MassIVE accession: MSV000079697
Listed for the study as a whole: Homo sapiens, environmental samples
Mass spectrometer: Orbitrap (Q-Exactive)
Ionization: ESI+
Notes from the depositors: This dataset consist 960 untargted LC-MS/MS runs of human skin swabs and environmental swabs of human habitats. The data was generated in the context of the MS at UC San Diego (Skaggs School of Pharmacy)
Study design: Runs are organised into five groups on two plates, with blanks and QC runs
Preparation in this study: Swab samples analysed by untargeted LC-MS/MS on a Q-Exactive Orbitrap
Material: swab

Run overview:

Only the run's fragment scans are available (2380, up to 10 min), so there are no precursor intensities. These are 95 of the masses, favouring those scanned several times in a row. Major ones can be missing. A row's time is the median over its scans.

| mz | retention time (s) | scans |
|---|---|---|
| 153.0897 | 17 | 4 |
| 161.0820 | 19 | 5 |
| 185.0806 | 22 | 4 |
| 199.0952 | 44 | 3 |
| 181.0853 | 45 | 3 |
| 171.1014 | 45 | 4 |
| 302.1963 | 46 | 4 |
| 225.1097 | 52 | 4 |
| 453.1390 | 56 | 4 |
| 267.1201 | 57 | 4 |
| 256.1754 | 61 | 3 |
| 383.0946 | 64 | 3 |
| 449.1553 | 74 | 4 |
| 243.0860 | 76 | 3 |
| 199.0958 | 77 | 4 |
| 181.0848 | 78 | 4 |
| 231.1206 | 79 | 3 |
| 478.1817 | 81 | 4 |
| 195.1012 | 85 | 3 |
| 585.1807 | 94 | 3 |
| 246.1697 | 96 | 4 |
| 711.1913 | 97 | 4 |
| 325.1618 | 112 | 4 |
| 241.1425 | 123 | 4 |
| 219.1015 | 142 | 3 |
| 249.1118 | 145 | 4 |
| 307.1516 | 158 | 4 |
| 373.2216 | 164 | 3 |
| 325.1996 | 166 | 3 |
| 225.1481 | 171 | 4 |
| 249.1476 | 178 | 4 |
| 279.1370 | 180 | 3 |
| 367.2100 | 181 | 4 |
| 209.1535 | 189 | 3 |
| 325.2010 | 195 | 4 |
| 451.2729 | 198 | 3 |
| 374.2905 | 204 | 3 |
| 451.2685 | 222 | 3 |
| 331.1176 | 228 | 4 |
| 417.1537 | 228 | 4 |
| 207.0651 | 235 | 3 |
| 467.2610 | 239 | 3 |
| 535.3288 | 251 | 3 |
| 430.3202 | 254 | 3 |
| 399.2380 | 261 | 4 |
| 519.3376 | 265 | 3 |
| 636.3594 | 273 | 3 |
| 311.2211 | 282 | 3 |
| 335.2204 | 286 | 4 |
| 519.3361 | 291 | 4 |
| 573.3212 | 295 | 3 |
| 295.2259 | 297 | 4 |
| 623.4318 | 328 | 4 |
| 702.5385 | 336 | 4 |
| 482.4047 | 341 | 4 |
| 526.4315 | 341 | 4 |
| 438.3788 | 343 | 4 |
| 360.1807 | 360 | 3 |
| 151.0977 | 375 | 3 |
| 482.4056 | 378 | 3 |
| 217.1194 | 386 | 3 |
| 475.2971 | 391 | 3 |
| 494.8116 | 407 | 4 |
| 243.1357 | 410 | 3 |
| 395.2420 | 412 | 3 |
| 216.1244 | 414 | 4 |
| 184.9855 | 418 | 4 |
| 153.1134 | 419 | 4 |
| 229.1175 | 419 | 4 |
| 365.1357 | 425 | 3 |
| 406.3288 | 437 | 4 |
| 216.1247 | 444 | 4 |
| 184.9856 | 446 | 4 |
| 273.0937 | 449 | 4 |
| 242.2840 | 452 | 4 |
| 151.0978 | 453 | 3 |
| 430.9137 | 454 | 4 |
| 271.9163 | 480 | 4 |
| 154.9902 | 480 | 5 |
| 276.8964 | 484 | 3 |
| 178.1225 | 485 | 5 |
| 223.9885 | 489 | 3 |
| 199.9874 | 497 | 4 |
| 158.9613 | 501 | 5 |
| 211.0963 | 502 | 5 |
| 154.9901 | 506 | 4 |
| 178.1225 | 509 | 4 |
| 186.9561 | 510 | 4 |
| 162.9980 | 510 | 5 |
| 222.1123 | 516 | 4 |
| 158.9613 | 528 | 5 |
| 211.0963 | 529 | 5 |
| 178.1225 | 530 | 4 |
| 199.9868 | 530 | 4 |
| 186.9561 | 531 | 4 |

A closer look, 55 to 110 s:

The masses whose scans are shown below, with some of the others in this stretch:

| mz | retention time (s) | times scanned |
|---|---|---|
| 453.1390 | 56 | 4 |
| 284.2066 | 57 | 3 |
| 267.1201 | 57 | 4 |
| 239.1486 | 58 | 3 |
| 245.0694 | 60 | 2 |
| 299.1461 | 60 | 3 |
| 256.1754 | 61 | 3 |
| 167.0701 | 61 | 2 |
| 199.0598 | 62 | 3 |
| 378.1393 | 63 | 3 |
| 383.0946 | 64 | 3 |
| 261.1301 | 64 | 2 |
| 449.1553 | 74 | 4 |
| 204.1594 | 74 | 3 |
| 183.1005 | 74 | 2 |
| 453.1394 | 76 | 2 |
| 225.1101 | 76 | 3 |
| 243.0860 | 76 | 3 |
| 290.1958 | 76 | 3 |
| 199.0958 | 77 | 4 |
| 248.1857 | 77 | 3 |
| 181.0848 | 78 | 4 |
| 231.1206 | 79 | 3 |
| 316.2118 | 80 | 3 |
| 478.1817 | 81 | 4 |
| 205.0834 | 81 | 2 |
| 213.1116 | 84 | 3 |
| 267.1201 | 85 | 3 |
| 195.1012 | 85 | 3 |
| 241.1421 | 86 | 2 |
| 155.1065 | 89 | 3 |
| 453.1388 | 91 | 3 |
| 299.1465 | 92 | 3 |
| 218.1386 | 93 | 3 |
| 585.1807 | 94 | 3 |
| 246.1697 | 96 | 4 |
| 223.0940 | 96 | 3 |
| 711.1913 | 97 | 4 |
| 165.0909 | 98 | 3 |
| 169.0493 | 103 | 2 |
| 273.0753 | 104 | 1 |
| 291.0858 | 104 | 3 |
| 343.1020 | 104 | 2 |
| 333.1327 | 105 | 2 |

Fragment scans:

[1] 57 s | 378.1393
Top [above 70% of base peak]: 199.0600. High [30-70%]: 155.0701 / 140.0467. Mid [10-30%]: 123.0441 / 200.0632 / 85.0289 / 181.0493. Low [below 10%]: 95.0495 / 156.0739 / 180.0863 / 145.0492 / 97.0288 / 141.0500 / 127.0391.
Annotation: [M+NH4]+ of C15H20O10: Glucosyringic acid, COc1cc(C(=O)O)cc(OC)c1OC1OC(CO)C(O)C(O)C1O, or an isomer much like it. Estimated probability 0.94. Likely class: Tannins.
Assigned peaks:
  85.0289 C4H5O2+
  95.0495 C6H7O+
  97.0288 C5H5O2+
  123.0441 C7H7O2+
  140.0467 C7H8O3+•
  145.0492 C6H9O4+
  155.0701 C8H11O3+
  180.0863 C6H14NO5+
  181.0493 C9H9O4+
  199.0600 C9H11O5+
Structure candidates for C15H20O10 [M+NH4]+, most likely first:
  Glucosyringic acid, COc1cc(C(=O)O)cc(OC)c1OC1OC(CO)C(O)C(O)C1O: 40%
  Benzoic acid + 1O, 2MeO, O-Hex, COc1cc(C(=O)OC2OC(CO)C(O)C(O)C2O)cc(OC)c1O: 12%
  something else: 48%

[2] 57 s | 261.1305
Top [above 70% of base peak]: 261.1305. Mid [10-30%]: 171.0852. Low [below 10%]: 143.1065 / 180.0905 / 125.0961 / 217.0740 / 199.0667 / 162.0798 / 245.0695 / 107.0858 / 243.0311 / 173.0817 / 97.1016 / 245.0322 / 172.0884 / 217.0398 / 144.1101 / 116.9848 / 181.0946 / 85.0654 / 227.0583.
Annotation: The ion is C10H22NaO6+. Another ion of the same compound would help confirm this.

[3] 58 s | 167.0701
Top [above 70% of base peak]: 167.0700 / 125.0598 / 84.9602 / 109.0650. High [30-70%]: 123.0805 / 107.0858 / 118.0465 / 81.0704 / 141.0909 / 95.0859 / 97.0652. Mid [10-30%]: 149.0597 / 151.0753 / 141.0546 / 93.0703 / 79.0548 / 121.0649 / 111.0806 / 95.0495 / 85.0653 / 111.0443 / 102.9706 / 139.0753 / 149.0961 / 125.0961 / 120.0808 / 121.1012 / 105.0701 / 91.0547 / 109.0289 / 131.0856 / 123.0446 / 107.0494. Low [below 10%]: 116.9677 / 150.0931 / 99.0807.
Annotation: Mass differences fit H2O to 149.0597, C2H2O to 125.0598, C2H2O3 to 93.0703, C3H2O3 to 81.0704. Low-mass fragments fit 141.0546 C7H9O3+, 125.0598 C7H9O2+, 123.0446 C7H7O2+, 121.0649 C8H9O+, 111.0806 C7H11O+, 111.0443 C6H7O2+, 109.0650 C7H9O+, 109.0289 C6H5O2+, 107.0858 C8H11+, 107.0494 C7H7O+, 105.0701 C8H9+, 97.0652 C6H9O+, 95.0859 C7H11+, 95.0495 C6H7O+, 93.0703 C7H9+, 91.0547 C7H7+, 85.0653 C5H9O+, 81.0704 C6H9+, 79.0548 C6H7+. Formula: undetermined. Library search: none.

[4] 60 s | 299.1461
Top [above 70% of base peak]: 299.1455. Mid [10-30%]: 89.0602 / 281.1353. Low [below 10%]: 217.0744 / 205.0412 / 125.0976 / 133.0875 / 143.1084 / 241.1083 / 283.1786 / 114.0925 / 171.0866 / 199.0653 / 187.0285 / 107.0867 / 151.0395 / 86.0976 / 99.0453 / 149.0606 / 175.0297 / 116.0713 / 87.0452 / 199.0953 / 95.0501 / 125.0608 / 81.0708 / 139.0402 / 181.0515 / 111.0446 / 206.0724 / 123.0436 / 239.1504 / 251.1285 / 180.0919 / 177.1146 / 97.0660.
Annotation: Mass differences fit H2O to 281.1353. Low-mass fragments fit 116.0713 C5H10NO2+, 89.0602 C4H9O2+. Often a marker: 89.0602 (polyethylene glycol unit); isomers are possible. Formula: undetermined. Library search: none.

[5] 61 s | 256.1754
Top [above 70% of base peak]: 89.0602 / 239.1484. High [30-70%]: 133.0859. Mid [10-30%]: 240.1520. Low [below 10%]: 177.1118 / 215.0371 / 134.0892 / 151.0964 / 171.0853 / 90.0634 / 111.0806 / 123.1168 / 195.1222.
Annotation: [M+NH4]+ of C10H22O6, probably pentaethylene glycol, OCCOCCOCCOCCOCCO. Estimated probability 0.89. Likely class: Organooxygen compounds.
Assigned peaks:
  89.0602 C4H9O2+
  111.0806 C7H11O+
  123.1168 C9H15+
  151.0964 C6H15O4+
  177.1118 C8H17O4+
  195.1222 C8H19O5+ loss of C2H7NO
  239.1484 C10H23O6+ loss of NH3
Structure candidates for C10H22O6 [M+NH4]+, most likely first:
  pentaethylene glycol, OCCOCCOCCOCCOCCO: 89%
  something else: 11%

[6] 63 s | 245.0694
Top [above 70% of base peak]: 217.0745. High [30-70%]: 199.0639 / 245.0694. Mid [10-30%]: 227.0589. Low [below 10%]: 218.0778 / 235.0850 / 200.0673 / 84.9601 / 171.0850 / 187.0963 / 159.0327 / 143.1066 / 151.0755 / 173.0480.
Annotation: Reads as metal adduct ion. Estimated probability 0.85.

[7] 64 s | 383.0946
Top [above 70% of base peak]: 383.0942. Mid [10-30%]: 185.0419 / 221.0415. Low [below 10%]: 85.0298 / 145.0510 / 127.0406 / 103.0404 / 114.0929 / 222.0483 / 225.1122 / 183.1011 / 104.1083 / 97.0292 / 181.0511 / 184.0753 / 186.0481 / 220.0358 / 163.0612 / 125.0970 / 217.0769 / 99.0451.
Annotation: Elutes with scan 1, and together they fit one molecule, C15H20O10, as [M+NH4]+ there and [M+Na]+ here. Going by this scan only: [M+Na]+ of C15H20O10; probably Benzoic acid + 1O, 2MeO, O-Hex, COc1cc(C(=O)OC2OC(CO)C(O)C(O)C2O)cc(OC)c1O or a near isomer. Estimated probability 0.82. Likely class: Tannins.
Assigned peaks:
  97.0292 C5H5O2+
  183.1011 C10H15O3+
  185.0419 C6H10NaO5+
  221.0415 C9H10NaO5+
  225.1122 C12H17O4+
  383.0942 precursor
Structure candidates for C15H20O10 [M+Na]+, most likely first:
  Benzoic acid + 1O, 2MeO, O-Hex, COc1cc(C(=O)OC2OC(CO)C(O)C(O)C2O)cc(OC)c1O: 13%
  Glucosyringic acid, COc1cc(C(=O)O)cc(OC)c1OC1OC(CO)C(O)C(O)C1O: 4%
  something else: 83%

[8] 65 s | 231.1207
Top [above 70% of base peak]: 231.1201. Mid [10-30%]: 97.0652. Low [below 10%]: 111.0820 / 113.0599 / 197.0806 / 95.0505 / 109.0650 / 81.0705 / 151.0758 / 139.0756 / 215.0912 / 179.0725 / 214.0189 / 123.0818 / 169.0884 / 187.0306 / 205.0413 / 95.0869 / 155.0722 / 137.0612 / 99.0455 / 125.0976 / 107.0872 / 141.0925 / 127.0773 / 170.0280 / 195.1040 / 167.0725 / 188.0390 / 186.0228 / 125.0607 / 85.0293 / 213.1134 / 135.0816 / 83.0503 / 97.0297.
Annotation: Tentative composition C9H20NaO5+. Another ion of the same compound would help confirm this.

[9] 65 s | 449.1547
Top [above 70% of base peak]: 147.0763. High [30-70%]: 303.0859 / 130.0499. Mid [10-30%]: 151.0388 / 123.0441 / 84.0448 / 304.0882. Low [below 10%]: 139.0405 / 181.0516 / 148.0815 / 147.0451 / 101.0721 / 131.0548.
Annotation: Likely formula C21H24N2O9 ([M+H]+, ion C21H25N2O9+). Estimated probability 0.88.
Assigned peaks:
  84.0448 C4H6NO+
  123.0441 C7H7O2+
  130.0499 C5H8NO3+
  147.0451 C9H7O2+
  147.0763 C5H11N2O3+
  151.0388 C8H7O3+
  303.0859 C16H15O6+
Structure candidates for C21H24N2O9 [M+H]+, most likely first:
  NC(=O)CCC(NCc1c(O)cc(O)c2c1OC(c1ccc(O)c(O)c1)C(O)C2)C(=O)O (in silico): 15%
  something else: 85%

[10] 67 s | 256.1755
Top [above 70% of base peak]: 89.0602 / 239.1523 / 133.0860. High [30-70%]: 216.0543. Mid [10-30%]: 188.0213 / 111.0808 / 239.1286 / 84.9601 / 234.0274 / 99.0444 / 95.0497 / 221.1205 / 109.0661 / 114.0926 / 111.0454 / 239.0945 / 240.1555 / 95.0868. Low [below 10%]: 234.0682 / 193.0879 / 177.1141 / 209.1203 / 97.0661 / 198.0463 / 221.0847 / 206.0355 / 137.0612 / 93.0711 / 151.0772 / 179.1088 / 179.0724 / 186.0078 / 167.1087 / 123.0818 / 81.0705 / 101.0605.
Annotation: [M+NH4]+ of C10H22O6; best candidate, uncertain: pentaethylene glycol, OCCOCCOCCOCCOCCO.

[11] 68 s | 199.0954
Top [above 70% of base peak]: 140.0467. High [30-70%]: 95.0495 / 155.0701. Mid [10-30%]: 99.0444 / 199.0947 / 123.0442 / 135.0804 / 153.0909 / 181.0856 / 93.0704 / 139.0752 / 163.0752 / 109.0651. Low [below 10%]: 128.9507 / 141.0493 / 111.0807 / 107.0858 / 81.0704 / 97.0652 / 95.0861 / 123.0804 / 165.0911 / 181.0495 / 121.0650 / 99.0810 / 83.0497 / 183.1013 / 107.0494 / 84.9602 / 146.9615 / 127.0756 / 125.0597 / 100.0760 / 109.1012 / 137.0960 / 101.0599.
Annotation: Likely formula C10H14O4 ([M+H]+, ion C10H15O4+). A better scan would help confirm this. Estimated probability 0.72.
Assigned peaks:
  81.0704 C6H9+
  83.0497 C5H7O+
  93.0704 C7H9+
  95.0495 C6H7O+
  95.0861 C7H11+
  97.0652 C6H9O+
  99.0444 C5H7O2+
  99.0810 C6H11O+
  101.0599 C5H9O2+ loss of C5H6O2
  107.0494 C7H7O+ loss of C3H8O3
  107.0858 C8H11+ loss of C2H4O4
  109.0651 C7H9O+ loss of C3H6O3
  109.1012 C8H13+ loss of C2H2O4
  111.0807 C7H11O+ loss of C3H4O3
  121.0650 C8H9O+ loss of C2H6O3
  123.0442 C7H7O2+ loss of C3H8O2
  125.0597 C7H9O2+ loss of C3H6O2
  127.0756 C7H11O2+ loss of C3H4O2
  137.0960 C9H13O+ loss of CH2O3
  139.0752 C8H11O2+ loss of C2H4O2
  140.0467 C7H8O3+•
  155.0701 C8H11O3+ loss of C2H4O
  163.0752 C10H11O2+ loss of 2 H2O
  181.0856 C10H13O3+ loss of H2O
  199.0947 precursor

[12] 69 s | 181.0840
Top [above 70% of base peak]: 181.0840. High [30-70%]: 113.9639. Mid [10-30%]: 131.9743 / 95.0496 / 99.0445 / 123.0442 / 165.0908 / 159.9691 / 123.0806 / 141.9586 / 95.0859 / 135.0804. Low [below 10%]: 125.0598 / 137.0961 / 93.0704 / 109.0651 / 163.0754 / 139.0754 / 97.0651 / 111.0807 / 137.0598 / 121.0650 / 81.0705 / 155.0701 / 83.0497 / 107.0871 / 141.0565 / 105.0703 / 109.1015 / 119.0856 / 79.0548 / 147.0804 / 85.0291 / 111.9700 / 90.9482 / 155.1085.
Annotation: Comes out with scan 11, and the two masses fit one molecule, C10H14O4, as [M+H]+ there and [M+H-H2O]+ here. Without that clue: Tentative composition C8H14NaO3+. This spectrum alone may not be enough to confirm it.

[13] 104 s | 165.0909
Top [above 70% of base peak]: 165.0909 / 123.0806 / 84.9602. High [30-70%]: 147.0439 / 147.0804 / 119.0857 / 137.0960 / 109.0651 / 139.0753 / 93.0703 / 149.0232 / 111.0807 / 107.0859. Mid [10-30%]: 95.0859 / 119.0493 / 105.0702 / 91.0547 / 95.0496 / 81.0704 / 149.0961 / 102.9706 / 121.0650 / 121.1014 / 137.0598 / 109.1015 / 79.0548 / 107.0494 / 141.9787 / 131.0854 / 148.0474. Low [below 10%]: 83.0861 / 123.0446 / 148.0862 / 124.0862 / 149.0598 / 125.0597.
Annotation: The ion is C10H13O2+. Estimated probability 1.00.
Assigned peaks:
  79.0548 C6H7+ loss of C4H6O2
  81.0704 C6H9+ loss of C4H4O2
  83.0861 C6H11+ loss of C4H2O2
  91.0547 C7H7+ loss of C3H6O2
  93.0703 C7H9+ loss of C3H4O2
  95.0496 C6H7O+ loss of C4H6O
  95.0859 C7H11+ loss of C3H2O2
  105.0702 C8H9+ loss of C2H4O2
  107.0494 C7H7O+ loss of C3H6O
  107.0859 C8H11+ loss of C2H2O2
  109.0651 C7H9O+ loss of C3H4O
  109.1015 C8H13+ loss of C2O2
  111.0807 C7H11O+ loss of C3H2O
  119.0493 C8H7O+ loss of C2H6O
  119.0857 C9H11+ loss of CH2O2
  121.0650 C8H9O+ loss of C2H4O
  123.0446 C7H7O2+ loss of C3H6
  125.0597 C7H9O2+ loss of C3H4
  137.0598 C8H9O2+ loss of C2H4
  137.0960 C9H13O+ loss of CO
  139.0753 C8H11O2+ loss of C2H2
  147.0804 C10H11O+ loss of H2O
  149.0598 C9H9O2+ loss of CH4
  165.0909 precursor
Structure candidates, most likely first:
  1-phenylethyl acetate, CC(=O)OC(C)c1ccccc1 as [M+H]+: 7%
  Furfuryl pentanoate, CCCCC(=O)OCc1ccco1 as [M+H-H2O]+: 6%
  something else: 87%

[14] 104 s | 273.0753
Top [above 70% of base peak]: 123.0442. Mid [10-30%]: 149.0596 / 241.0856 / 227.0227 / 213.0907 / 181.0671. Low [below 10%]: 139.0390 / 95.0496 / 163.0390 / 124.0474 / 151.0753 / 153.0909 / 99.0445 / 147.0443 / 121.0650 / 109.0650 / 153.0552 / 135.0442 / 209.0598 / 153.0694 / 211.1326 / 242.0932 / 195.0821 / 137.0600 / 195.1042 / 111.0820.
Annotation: The ion is C15H13O5+. Estimated probability 0.97.
Assigned peaks:
  95.0496 C6H7O+
  99.0445 C5H7O2+
  109.0650 C7H9O+
  121.0650 C8H9O+
  123.0442 C7H7O2+
  135.0442 C8H7O2+
  139.0390 C7H7O3+
  147.0443 C9H7O2+
  149.0596 C9H9O2+
  153.0552 C8H9O3+
  153.0694 C12H9+
  163.0390 C9H7O3+
  209.0598 C14H9O2+ loss of CH2O2 + H2O

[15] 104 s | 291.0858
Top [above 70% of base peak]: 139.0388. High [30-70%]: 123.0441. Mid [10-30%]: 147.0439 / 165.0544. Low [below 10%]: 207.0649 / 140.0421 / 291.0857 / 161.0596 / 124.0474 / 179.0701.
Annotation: Level 2: epicatechin | C15H14O6 | [M+H]+ | Oc1cc(O)c2c(c1)OC(c1ccc(O)c(O)c1)C(O)C2 Ambiguous: 3`,4,4`,5,7-Pentahydroxyflavan (Oc1cc(O)c2c(c1)OC(c1ccc(O)c(O)c1)CC2O) fits too. (Phenylpropanoids and polyketides / Flavonoids).
Assigned peaks:
  123.0441 C7H7O2+
  139.0388 C7H7O3+
  147.0439 C9H7O2+
  161.0596 C10H9O2+
  165.0544 C9H9O3+
  179.0701 C10H11O3+
  207.0649 C11H11O4+ loss of C4H4O2
  291.0857 precursor

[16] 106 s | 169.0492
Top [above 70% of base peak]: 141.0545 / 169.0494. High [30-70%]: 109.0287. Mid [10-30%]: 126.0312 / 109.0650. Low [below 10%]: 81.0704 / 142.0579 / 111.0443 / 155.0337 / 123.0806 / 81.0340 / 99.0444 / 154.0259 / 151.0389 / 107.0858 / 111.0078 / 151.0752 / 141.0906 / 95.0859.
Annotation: The ion is C8H9O4+. Estimated probability 1.00.
Assigned peaks:
  81.0340 C5H5O+ loss of C3H4O3
  81.0704 C6H9+ loss of C2O4
  99.0444 C5H7O2+ loss of C3H2O2
  109.0287 C6H5O2+ loss of C2H4O2
  111.0078 C5H3O3+ loss of C3H6O
  111.0443 C6H7O2+ loss of C2H2O2
  126.0312 C6H6O3+•
  141.0545 C7H9O3+ loss of CO
  151.0389 C8H7O3+ loss of H2O
  155.0337 C7H7O4+ loss of CH2
  169.0494 precursor

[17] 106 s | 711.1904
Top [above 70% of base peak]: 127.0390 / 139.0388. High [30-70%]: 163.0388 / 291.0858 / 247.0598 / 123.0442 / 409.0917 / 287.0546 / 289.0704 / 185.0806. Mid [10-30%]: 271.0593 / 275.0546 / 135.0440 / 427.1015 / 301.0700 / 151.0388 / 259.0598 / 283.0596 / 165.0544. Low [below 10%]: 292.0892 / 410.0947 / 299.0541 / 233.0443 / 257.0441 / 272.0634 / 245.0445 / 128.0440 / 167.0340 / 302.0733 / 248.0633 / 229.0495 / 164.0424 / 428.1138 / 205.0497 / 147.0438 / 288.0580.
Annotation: Likely formula C35H34O16 ([M+H]+, ion C35H35O16+). Estimated probability 0.98. Likely class: Flavonoids.
Assigned peaks:
  123.0442 C7H7O2+
  127.0390 C6H7O3+
  135.0440 C8H7O2+
  139.0388 C7H7O3+
  147.0438 C9H7O2+
  151.0388 C8H7O3+
  163.0388 C9H7O3+
  165.0544 C9H9O3+
  167.0340 C8H7O4+
  185.0806 C9H13O4+
  205.0497 C11H9O4+
  229.0495 C13H9O4+
  233.0443 C12H9O5+
  245.0445 C13H9O5+
  247.0598 C13H11O5+
  257.0441 C14H9O5+
  259.0598 C14H11O5+
  271.0593 C15H11O5+
  275.0546 C14H11O6+
  283.0596 C16H11O5+
  287.0546 C15H11O6+
  289.0704 C15H13O6+
  291.0858 C15H15O6+
  299.0541 C16H11O6+
  301.0700 C16H13O6+
  409.0917 C22H17O8+
  427.1015 C22H19O9+
Structure candidates for C35H34O16 [M+H]+, most likely first:
  Oc1cc(O)c2c(c1)OC(c1ccc(O)c(O)c1)C(OC1OCC(O)C(O)C1O)C2c1c(O)cc(O)c2c1OC(c1ccc(O)c(O)c1)C(O)C2 (in silico): 16%
  Oc1cc(O)c2c(c1)OC(c1ccc(O)c(O)c1)C(O)C2c1c(OC2OCC(O)C(O)C2O)cc(O)c2c1OC(c1ccc(O)c(O)c1)C(O)C2: 6%
  something else: 78%

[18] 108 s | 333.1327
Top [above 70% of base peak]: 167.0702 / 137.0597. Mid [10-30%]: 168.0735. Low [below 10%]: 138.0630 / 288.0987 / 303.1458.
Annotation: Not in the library, but it fragments like Epiafzelechin Trimethyl Ether (COc1ccc(C2Oc3cc(OC)cc(OC)c3CC2O)cc1) offset by +15.9949 = +O. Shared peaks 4, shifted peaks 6. Ion C18H21O6+, neutral C18H20O6. The link is tentative.
Assigned peaks:
  137.0597 C8H9O2+
  167.0702 C9H11O3+

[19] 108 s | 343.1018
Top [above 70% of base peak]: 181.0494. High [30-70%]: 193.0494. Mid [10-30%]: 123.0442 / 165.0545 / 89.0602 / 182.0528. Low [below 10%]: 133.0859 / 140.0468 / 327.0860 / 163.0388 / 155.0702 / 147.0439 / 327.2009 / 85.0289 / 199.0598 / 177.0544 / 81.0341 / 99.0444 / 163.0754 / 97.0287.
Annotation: The ion is C15H19O9+. Estimated probability 0.99.
Assigned peaks:
  85.0289 C4H5O2+
  89.0602 C4H9O2+
  123.0442 C7H7O2+
  147.0439 C9H7O2+
  155.0702 C8H11O3+
  163.0388 C9H7O3+
  165.0545 C9H9O3+
  177.0544 C10H9O3+
  181.0494 C9H9O4+
  193.0494 C10H9O4+
  199.0598 C9H11O5+

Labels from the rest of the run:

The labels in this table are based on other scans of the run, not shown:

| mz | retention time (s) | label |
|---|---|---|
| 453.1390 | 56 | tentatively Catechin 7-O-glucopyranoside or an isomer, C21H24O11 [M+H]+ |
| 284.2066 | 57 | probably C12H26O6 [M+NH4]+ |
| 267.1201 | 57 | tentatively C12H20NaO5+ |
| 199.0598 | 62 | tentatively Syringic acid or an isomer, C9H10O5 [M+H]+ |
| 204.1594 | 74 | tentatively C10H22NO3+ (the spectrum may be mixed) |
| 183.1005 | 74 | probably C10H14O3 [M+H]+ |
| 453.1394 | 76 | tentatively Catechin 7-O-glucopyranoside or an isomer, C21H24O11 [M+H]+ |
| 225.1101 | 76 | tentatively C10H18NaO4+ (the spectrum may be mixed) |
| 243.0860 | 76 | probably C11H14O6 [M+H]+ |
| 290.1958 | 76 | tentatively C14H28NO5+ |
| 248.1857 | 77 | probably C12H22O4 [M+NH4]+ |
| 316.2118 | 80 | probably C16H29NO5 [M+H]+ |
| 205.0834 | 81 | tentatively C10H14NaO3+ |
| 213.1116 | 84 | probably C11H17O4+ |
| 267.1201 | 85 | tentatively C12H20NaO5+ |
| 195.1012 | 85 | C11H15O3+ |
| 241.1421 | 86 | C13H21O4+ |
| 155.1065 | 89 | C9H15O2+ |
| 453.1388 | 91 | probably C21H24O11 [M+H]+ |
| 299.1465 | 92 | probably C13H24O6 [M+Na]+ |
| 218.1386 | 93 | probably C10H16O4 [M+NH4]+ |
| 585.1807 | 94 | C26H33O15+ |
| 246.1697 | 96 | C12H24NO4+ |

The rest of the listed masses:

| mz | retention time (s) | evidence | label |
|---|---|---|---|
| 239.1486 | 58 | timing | probably [M+H]+ of the molecule that gives 256.1754 (likely pentaethylene glycol), usually a lab contaminant |
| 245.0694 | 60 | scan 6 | probably a metal adduct ion |
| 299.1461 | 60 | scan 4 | no label |
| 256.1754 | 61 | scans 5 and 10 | likely pentaethylene glycol, C10H22O6 [M+NH4]+, usually a lab contaminant |
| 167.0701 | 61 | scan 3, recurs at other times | no label (perhaps background, or a peak's tail) |
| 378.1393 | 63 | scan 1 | Glucosyringic acid or an isomer, C15H20O10 [M+NH4]+ |
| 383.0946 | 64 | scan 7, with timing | likely Benzoic acid + 1O, 2MeO, O-Hex or an isomer, C15H20O10 [M+Na]+, though it may just be [M+Na]+ of the molecule that gives 378.1393 (Glucosyringic acid or an isomer) |
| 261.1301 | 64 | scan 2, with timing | probably [M+Na]+ of the molecule that gives 256.1754 (likely pentaethylene glycol), usually a lab contaminant |
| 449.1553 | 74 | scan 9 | probably C21H24N2O9 [M+H]+ |
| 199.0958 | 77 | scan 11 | probably C10H14O4 [M+H]+ |
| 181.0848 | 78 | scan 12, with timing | tentatively C8H14NaO3+, though it may just be [M+H-H2O]+ of the molecule that gives 199.0958 (C10H14O4) |
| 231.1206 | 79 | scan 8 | tentatively C9H20NaO5+ |
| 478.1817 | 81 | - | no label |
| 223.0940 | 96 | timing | probably [M+Na]+ of the molecule that gives 218.1386 (C10H16O4) |
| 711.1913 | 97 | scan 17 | probably C35H34O16 [M+H]+ |
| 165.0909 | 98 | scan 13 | C10H13O2+ |
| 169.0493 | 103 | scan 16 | C8H9O4+ |
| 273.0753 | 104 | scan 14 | C15H13O5+ |
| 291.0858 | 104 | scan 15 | putatively epicatechin or an isomer, C15H14O6 [M+H]+ |
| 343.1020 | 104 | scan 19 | C15H19O9+ |
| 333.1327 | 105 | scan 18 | C18H21O6+ |

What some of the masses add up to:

- At 61 s, 3 masses probably come from one molecule, likely pentaethylene glycol (C10H22O6), usually a lab contaminant: 256.1754 [M+NH4]+, 239.1486 [M+H]+ and 261.1301 [M+Na]+.
- At 93 s, 2 masses probably come from one molecule, C10H16O4: 218.1386 [M+NH4]+ and 223.0940 [M+Na]+.